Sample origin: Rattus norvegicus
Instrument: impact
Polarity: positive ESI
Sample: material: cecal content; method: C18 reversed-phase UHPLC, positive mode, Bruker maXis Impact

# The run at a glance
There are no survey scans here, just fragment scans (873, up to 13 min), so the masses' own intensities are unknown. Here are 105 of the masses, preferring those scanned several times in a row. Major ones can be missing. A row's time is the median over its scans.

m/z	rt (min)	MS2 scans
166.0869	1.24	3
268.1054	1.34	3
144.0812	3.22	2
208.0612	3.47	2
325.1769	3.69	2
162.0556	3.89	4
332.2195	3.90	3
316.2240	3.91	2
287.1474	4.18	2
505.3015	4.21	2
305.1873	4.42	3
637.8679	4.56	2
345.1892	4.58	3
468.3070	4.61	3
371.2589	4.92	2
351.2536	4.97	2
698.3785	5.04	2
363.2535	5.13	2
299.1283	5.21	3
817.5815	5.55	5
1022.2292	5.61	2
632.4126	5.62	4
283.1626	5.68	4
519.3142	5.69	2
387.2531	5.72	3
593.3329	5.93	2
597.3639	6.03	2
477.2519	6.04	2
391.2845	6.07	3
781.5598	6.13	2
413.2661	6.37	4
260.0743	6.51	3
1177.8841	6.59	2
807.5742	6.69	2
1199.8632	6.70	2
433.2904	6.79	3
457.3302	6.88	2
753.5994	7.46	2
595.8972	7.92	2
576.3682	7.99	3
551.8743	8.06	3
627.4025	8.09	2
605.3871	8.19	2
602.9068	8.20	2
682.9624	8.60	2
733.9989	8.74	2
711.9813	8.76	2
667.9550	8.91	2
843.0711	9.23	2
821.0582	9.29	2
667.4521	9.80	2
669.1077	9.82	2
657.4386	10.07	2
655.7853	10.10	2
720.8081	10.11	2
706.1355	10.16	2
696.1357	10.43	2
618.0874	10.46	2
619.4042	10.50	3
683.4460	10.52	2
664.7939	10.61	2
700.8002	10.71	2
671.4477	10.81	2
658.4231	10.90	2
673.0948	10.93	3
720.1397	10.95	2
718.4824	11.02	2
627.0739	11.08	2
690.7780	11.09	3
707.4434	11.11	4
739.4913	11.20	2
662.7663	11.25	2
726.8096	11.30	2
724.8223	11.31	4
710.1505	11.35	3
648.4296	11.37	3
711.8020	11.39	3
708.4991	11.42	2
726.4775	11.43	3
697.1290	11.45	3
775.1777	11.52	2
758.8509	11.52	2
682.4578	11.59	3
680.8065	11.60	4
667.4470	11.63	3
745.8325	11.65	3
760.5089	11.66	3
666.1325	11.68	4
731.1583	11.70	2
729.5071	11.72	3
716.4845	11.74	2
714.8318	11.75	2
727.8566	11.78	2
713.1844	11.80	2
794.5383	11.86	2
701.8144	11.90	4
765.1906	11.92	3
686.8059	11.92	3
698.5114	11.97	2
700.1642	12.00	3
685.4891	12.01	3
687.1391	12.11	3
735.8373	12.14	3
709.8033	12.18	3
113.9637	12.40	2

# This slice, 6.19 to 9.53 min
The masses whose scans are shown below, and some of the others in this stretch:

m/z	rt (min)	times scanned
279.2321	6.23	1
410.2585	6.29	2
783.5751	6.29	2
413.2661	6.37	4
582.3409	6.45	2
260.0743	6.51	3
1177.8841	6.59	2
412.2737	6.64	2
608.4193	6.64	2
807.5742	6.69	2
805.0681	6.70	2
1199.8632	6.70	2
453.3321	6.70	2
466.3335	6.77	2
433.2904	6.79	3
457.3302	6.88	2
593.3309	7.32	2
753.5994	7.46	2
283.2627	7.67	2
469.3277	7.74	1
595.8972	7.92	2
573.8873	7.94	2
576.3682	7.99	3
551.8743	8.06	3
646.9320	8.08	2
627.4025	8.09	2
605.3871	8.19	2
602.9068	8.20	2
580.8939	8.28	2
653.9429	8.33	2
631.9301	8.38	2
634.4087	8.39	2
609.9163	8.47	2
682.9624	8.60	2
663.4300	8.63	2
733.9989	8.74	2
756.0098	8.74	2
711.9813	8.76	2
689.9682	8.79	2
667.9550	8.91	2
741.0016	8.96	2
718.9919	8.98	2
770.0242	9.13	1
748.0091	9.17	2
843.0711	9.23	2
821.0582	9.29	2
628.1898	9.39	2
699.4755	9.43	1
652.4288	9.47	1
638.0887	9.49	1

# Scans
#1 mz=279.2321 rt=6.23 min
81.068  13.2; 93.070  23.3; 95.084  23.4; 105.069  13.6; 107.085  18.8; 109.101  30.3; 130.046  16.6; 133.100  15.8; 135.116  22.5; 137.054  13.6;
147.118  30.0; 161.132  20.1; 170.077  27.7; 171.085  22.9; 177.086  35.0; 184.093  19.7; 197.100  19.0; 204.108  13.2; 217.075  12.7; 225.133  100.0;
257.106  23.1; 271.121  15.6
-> Ion formula C18H31O2+; adduct and structure open. This scan alone may not settle the call. Much of the strong signal is not assigned to this ion.

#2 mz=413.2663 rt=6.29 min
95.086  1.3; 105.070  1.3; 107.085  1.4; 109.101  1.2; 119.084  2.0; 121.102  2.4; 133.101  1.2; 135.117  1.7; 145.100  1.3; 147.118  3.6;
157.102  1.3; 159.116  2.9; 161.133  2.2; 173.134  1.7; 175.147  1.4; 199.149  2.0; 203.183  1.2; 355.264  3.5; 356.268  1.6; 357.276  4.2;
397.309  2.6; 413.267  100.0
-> C24H38NaO4+; most likely C24H38O4 as [M+Na]+. No structure assigned. Class: Steroids and steroid derivatives.
Possible structures for C24H38O4 [M+Na]+ (probability):
- 3alpha,12beta-Dihydroxy-5beta-chol-9(11)-en-24-oic Acid, CC(CCC(=O)O)C1CCC2C3CCC4CC(O)CCC4(C)C3=CC(O)C12C, p=0.15
- 7alpha-hydroxy-3-oxo-5beta-cholan-24-oate, CC(CCC(=O)O)C1CCC2C3C(O)CC4CC(=O)CCC4(C)C3CCC12C, p=0.09
- 3beta,6beta-Dihydroxychol-4-en-24-oic Acid, CC(CCC(=O)O)C1CCC2C3CC(O)C4=CC(O)CCC4(C)C3CCC12C, p=0.04
- other, p=0.72
Peaks:
- 95.086 C7H11+
- 105.070 C8H9+
- 109.101 C8H13+
- 121.102 C9H13+
- 133.101 C10H13+
- 135.117 C10H15+
- 147.118 C11H15+
- 157.102 C12H13+
- 159.116 C12H15+
- 161.133 C12H17+
- 173.134 C13H17+
- 199.149 C15H19+
- 413.267 C24H38NaO4+ precursor

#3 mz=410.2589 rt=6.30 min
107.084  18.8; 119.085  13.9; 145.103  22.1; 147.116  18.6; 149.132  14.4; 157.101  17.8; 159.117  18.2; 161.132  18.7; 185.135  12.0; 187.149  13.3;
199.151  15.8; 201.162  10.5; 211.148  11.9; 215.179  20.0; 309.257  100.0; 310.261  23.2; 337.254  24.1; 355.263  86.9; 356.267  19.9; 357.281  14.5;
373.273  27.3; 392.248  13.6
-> Mass differences fit H2O to 392.248. Fragments with one fitting formula: 161.132 C12H17+, 159.117 C12H15+.

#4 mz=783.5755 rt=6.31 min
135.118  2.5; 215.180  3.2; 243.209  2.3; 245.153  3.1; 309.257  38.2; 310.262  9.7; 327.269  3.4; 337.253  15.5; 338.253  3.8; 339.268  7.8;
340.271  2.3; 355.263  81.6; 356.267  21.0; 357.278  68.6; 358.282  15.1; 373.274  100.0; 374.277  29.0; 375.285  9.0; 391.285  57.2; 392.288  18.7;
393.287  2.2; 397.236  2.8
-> Ion formula probably C48H79O8+.
Possible structures for C48H78O8 [M+H]+ (probability):
- CC(CCC(=O)OC1CCC2(C)C(C1)CC(O)C1C2CC(O)C2(C)C(C(C)CCC(=O)O)CCC12)C1CCC2C3CCC4CC(O)CCC4(C)C3CC(O)C12C, p=0.29
- CC(CCC(=O)O)C1CCC2C3C(O)CC4CC(OC(=O)CCC(C)C5CCC6C7C(O)CC8CC(O)CCC8(C)C7CC(O)C56C)CCC4(C)C3CCC12C, p=0.14
- CC(CCC(=O)OC1CCC2(C)C(C1)CC(O)C1C2CC(O)C2(C)C(C(C)CCC(=O)O)CCC12)C1CCC2C3C(O)CC4CC(O)CCC4(C)C3CCC12C, p=0.04
- other, p=0.53
Peaks:
- 309.257 C23H33+
- 337.253 C24H33O+
- 339.268 C24H35O+
- 355.263 C24H35O2+
- 357.278 C24H37O2+
- 373.274 C24H37O3+
- 391.285 C24H39O4+

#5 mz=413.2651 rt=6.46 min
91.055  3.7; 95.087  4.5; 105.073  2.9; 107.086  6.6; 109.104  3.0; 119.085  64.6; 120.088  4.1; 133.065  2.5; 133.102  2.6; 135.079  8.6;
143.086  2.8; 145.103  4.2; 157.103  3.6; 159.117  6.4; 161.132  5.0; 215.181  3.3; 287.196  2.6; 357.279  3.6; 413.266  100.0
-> [M+Na]+ of C24H38O4; a weak lead is 7alpha-hydroxy-3-oxo-5beta-cholan-24-oate, CC(CCC(=O)O)C1CCC2C3C(O)CC4CC(=O)CCC4(C)C3CCC12C or something close to it.
Possible structures for C24H38O4 [M+Na]+ (probability):
- 7alpha-hydroxy-3-oxo-5beta-cholan-24-oate, CC(CCC(=O)O)C1CCC2C3C(O)CC4CC(=O)CCC4(C)C3CCC12C, p=0.25
- CC(CCC(=O)O)C1CCC2C3CC(=O)C4CC(O)CCC4(C)C3CCC12C, p=0.17
- Apocholic acid, CC(CCC(=O)O)C1CCC2=C3CCC4CC(O)CCC4(C)C3CC(O)C21C, p=0.13
- 3beta-Hydroxy-11-oxo-5beta-cholan-24-oic Acid, CC(CCC(=O)O)C1CCC2C3CCC4CC(O)CCC4(C)C3C(=O)CC12C, p=0.07
- other, p=0.38
Peaks:
- 91.055 C7H7+
- 95.087 C7H11+
- 107.086 C8H11+
- 119.085 C9H11+
- 133.102 C10H13+
- 143.086 C11H11+
- 157.103 C12H13+
- 159.117 C12H15+
- 161.132 C12H17+
- 215.181 C16H23+
- 413.266 C24H38NaO4+ precursor

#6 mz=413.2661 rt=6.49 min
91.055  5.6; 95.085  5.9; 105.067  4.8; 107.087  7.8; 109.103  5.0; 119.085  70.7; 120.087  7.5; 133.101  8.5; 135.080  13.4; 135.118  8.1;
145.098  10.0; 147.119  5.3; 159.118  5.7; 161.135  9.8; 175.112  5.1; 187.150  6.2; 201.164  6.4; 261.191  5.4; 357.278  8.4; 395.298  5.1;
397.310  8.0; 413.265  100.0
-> C24H38NaO4+; most likely C24H38O4 as [M+Na]+. No structure assigned.
Possible structures for C24H38O4 [M+Na]+ (probability):
- CC(CCC(=O)O)C1CCC2C3CC(=O)C4CC(O)CCC4(C)C3CCC12C, p=0.25
- 7alpha-hydroxy-3-oxo-5beta-cholan-24-oate, CC(CCC(=O)O)C1CCC2C3C(O)CC4CC(=O)CCC4(C)C3CCC12C, p=0.14
- 12alpha-hydroxy-3-oxo-5beta-cholan-24-oate, CC(CCC(=O)O)C1CCC2C3CCC4CC(=O)CCC4(C)C3CC(O)C12C, p=0.14
- other, p=0.47
Peaks:
- 91.055 C7H7+
- 95.085 C7H11+
- 109.103 C8H13+
- 133.101 C10H13+
- 135.080 C9H11O+
- 135.118 C10H15+
- 159.118 C12H15+
- 175.112 C12H15O+
- 187.150 C14H19+
- 201.164 C15H21+
- 413.265 C24H38NaO4+ precursor

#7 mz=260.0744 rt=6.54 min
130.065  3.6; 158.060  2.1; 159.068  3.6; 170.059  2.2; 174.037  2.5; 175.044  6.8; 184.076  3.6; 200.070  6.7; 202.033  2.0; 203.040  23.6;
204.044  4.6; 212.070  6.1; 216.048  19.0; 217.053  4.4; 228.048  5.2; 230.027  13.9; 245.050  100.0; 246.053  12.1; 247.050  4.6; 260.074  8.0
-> C14H14NO2S+; most likely C14H13NO2S as [M+H]+. No structure assigned.
Peaks:
- 200.070 C12H10NO2+ (C2H4S lost)
- 212.070 C13H10NO2+ (CH4S lost)
- 216.048 C12H10NOS+ (C2H4O lost)
- 228.048 C13H10NOS+ (CH4O lost)
- 230.027 C12H8NO2S+ (C2H6 lost)
- 260.074 C14H14NO2S+ precursor

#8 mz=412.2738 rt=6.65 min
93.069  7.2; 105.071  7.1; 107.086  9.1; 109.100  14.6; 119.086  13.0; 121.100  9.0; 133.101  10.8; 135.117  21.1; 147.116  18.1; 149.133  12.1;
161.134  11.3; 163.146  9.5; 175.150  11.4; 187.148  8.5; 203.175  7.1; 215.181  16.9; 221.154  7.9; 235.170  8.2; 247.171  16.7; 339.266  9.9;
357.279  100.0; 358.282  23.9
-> Fragments with one fitting formula: 161.134 C12H17+, 149.133 C11H17+, 135.117 C10H15+, 119.086 C9H11+, 107.086 C8H11+, 105.071 C8H9+.

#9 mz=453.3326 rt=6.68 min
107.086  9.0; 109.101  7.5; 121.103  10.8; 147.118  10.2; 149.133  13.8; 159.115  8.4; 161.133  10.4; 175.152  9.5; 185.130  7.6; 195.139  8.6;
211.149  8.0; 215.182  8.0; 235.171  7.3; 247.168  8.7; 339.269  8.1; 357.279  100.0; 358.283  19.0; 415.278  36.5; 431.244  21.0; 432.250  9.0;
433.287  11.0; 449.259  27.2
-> Ion formula probably C25H45N2O5+.
Possible structures for C25H41NO5 [M+NH4]+ (probability):
- CC(CCC(=O)O)C1CCC2C3CCC4CC(OC(N)=O)CCC4(C)C3CC(O)C12C (in silico), p=0.15
- other, p=0.85
Peaks:
- 107.086 C8H11+
- 109.101 C8H13+
- 121.103 C9H13+
- 147.118 C11H15+
- 149.133 C11H17+
- 161.133 C12H17+
- 195.139 C12H19O2+
- 211.149 C16H19+
- 235.171 C15H23O2+
- 247.168 C16H23O2+
- 339.269 C24H35O+
- 357.279 C24H37O2+

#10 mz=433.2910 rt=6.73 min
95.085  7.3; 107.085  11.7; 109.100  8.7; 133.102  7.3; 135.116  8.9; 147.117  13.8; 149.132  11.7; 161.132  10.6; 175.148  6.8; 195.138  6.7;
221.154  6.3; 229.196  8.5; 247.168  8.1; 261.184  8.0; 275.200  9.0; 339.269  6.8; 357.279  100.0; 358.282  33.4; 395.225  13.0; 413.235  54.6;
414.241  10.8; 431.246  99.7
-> Ion formula probably C24H42NaO5+. Another ion of the same compound would help confirm this.
Peaks:
- 95.085 C7H11+
- 107.085 C8H11+
- 133.102 C10H13+
- 135.116 C10H15+
- 147.117 C11H15+
- 149.132 C11H17+
- 175.148 C13H19+
- 195.138 C12H19O2+
- 221.154 C14H21O2+
- 229.196 C17H25+

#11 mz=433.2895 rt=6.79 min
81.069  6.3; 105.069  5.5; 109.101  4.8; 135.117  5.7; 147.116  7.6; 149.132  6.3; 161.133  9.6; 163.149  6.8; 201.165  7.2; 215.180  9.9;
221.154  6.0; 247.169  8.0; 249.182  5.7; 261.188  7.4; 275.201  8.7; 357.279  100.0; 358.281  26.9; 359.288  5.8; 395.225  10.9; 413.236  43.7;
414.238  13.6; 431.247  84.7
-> Ion formula probably C24H42NaO5+. Another ion of the same compound would help confirm this. Much of the strong signal is not assigned to this ion.

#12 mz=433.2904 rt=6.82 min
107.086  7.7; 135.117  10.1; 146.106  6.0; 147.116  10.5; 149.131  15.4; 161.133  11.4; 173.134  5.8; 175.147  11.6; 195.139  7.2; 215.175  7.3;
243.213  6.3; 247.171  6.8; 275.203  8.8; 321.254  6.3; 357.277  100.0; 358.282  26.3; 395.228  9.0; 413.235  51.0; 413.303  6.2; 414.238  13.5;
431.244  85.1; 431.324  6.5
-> Ion formula probably C24H42NaO5+. Another ion of the same compound would help confirm this.

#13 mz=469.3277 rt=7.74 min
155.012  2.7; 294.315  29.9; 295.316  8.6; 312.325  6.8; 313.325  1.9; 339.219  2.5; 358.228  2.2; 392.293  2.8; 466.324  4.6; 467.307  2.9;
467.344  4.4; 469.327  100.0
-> Ranked ion formulas (unconfirmed): C25H45N2O6+, score 0.08.

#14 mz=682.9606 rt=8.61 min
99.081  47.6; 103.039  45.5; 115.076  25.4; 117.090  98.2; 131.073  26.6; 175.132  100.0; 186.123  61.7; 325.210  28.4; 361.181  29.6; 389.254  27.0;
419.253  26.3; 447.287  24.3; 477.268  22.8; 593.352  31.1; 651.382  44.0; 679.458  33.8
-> Fragments with one fitting formula: 115.076 C6H11O2+, 103.039 C4H7O3+.

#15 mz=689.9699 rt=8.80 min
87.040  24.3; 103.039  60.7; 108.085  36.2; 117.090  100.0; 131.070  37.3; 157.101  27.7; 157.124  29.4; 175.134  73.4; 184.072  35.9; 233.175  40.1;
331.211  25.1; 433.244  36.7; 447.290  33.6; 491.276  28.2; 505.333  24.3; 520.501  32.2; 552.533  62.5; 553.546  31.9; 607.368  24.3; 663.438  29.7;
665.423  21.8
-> Fragments with one fitting formula: 157.101 C12H13+, 103.039 C4H7O3+.

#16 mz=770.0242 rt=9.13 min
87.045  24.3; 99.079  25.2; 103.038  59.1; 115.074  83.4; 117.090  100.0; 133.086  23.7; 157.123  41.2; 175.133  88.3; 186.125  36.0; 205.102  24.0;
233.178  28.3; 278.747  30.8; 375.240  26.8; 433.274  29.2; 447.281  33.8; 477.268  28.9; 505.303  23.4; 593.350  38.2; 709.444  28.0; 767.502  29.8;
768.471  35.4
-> Fragments with one fitting formula: 103.038 C4H7O3+, 87.045 C4H7O2+.

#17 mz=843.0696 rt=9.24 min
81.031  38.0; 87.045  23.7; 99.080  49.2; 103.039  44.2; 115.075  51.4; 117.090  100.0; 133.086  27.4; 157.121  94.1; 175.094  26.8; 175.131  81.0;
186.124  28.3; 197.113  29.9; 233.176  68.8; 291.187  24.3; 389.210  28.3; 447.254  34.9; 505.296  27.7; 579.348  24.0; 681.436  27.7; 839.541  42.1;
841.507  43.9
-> Fragments with one fitting formula: 103.039 C4H7O3+, 87.045 C4H7O2+.

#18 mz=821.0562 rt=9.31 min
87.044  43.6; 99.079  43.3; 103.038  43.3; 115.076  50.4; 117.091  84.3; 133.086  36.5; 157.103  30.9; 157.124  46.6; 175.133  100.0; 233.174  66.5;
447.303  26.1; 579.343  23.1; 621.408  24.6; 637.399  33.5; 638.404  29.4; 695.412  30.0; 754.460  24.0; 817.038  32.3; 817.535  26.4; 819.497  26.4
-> Fragments with one fitting formula: 103.038 C4H7O3+, 87.044 C4H7O2+.

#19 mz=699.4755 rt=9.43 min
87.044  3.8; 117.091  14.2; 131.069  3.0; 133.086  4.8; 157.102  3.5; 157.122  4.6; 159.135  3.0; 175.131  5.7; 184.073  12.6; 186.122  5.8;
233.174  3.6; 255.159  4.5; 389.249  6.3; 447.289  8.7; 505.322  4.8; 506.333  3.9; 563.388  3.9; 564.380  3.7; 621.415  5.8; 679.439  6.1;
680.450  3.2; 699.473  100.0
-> Fragments with one fitting formula: 157.102 C12H13+, 87.044 C4H7O2+.

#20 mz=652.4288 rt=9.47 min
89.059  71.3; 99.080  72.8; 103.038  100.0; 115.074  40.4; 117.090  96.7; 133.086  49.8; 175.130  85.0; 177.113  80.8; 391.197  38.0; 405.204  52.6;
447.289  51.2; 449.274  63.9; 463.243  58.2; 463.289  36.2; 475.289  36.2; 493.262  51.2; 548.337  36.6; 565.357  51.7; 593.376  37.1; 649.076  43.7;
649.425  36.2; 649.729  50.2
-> Ion formula probably C32H62NO12+. This spectrum alone may not be enough to confirm it.
Peaks:
- 89.059 C4H9O2+
- 99.080 C6H11O+
- 103.038 C4H7O3+
- 115.074 C6H11O2+
- 117.090 C6H13O2+
- 133.086 C6H13O3+
- 177.113 C8H17O4+
- 391.197 C18H31O9+
- 449.274 C22H41O9+
- 463.289 C23H43O9+
- 475.289 C24H43O9+
- 493.262 C23H41O11+
- 565.357 C28H53O11+ (C4H9NO lost)

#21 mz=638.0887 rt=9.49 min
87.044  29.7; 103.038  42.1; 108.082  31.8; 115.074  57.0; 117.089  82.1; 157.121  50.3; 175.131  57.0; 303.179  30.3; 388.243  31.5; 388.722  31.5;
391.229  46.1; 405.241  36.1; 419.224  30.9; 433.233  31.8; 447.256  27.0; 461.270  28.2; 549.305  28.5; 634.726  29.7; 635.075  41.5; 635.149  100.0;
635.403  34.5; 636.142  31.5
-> Fragments with one fitting formula: 108.082 C7H10N+, 103.038 C4H7O3+, 87.044 C4H7O2+.

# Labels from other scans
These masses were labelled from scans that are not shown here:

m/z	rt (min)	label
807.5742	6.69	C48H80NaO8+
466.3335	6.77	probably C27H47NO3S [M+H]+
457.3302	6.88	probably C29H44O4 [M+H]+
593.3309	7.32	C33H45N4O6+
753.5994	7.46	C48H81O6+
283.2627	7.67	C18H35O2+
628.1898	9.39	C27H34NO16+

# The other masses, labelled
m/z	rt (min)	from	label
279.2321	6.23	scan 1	probably C18H31O2+ (the spectrum may be mixed)
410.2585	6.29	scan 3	unknown
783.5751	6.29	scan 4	tentatively C48H79O8+
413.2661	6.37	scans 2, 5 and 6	tentatively 7alpha-hydroxy-3-oxo-5beta-cholan-24-oate or an isomer, C24H38O4 [M+Na]+
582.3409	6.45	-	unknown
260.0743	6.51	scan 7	probably C14H13NO2S [M+H]+
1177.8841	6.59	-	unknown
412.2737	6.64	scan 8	unknown
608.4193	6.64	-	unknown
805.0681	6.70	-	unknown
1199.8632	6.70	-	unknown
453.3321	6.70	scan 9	tentatively C25H45N2O5+
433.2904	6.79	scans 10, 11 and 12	tentatively C24H42NaO5+
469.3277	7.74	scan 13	unknown
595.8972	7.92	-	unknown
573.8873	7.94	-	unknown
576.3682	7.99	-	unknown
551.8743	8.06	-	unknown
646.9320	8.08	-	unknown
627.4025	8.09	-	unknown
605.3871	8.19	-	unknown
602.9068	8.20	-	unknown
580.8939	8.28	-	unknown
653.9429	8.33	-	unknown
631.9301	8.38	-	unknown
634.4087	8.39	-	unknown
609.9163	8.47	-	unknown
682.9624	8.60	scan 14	unknown
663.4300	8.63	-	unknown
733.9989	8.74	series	probably a PEG-type polymer or detergent, in a series with steps of C2H4O
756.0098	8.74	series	probably a PEG-type polymer or detergent, in a series with steps of C2H4O
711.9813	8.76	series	probably a PEG-type polymer or detergent, in a series with steps of C2H4O
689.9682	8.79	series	probably a PEG-type polymer or detergent, in a series with steps of C2H4O
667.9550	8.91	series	probably a PEG-type polymer or detergent, in a series with steps of C2H4O
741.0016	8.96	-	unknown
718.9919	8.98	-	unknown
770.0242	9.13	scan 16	unknown
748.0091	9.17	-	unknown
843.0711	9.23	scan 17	unknown
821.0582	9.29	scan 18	unknown
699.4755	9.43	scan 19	unknown
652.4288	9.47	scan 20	tentatively C32H62NO12+
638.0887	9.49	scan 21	unknown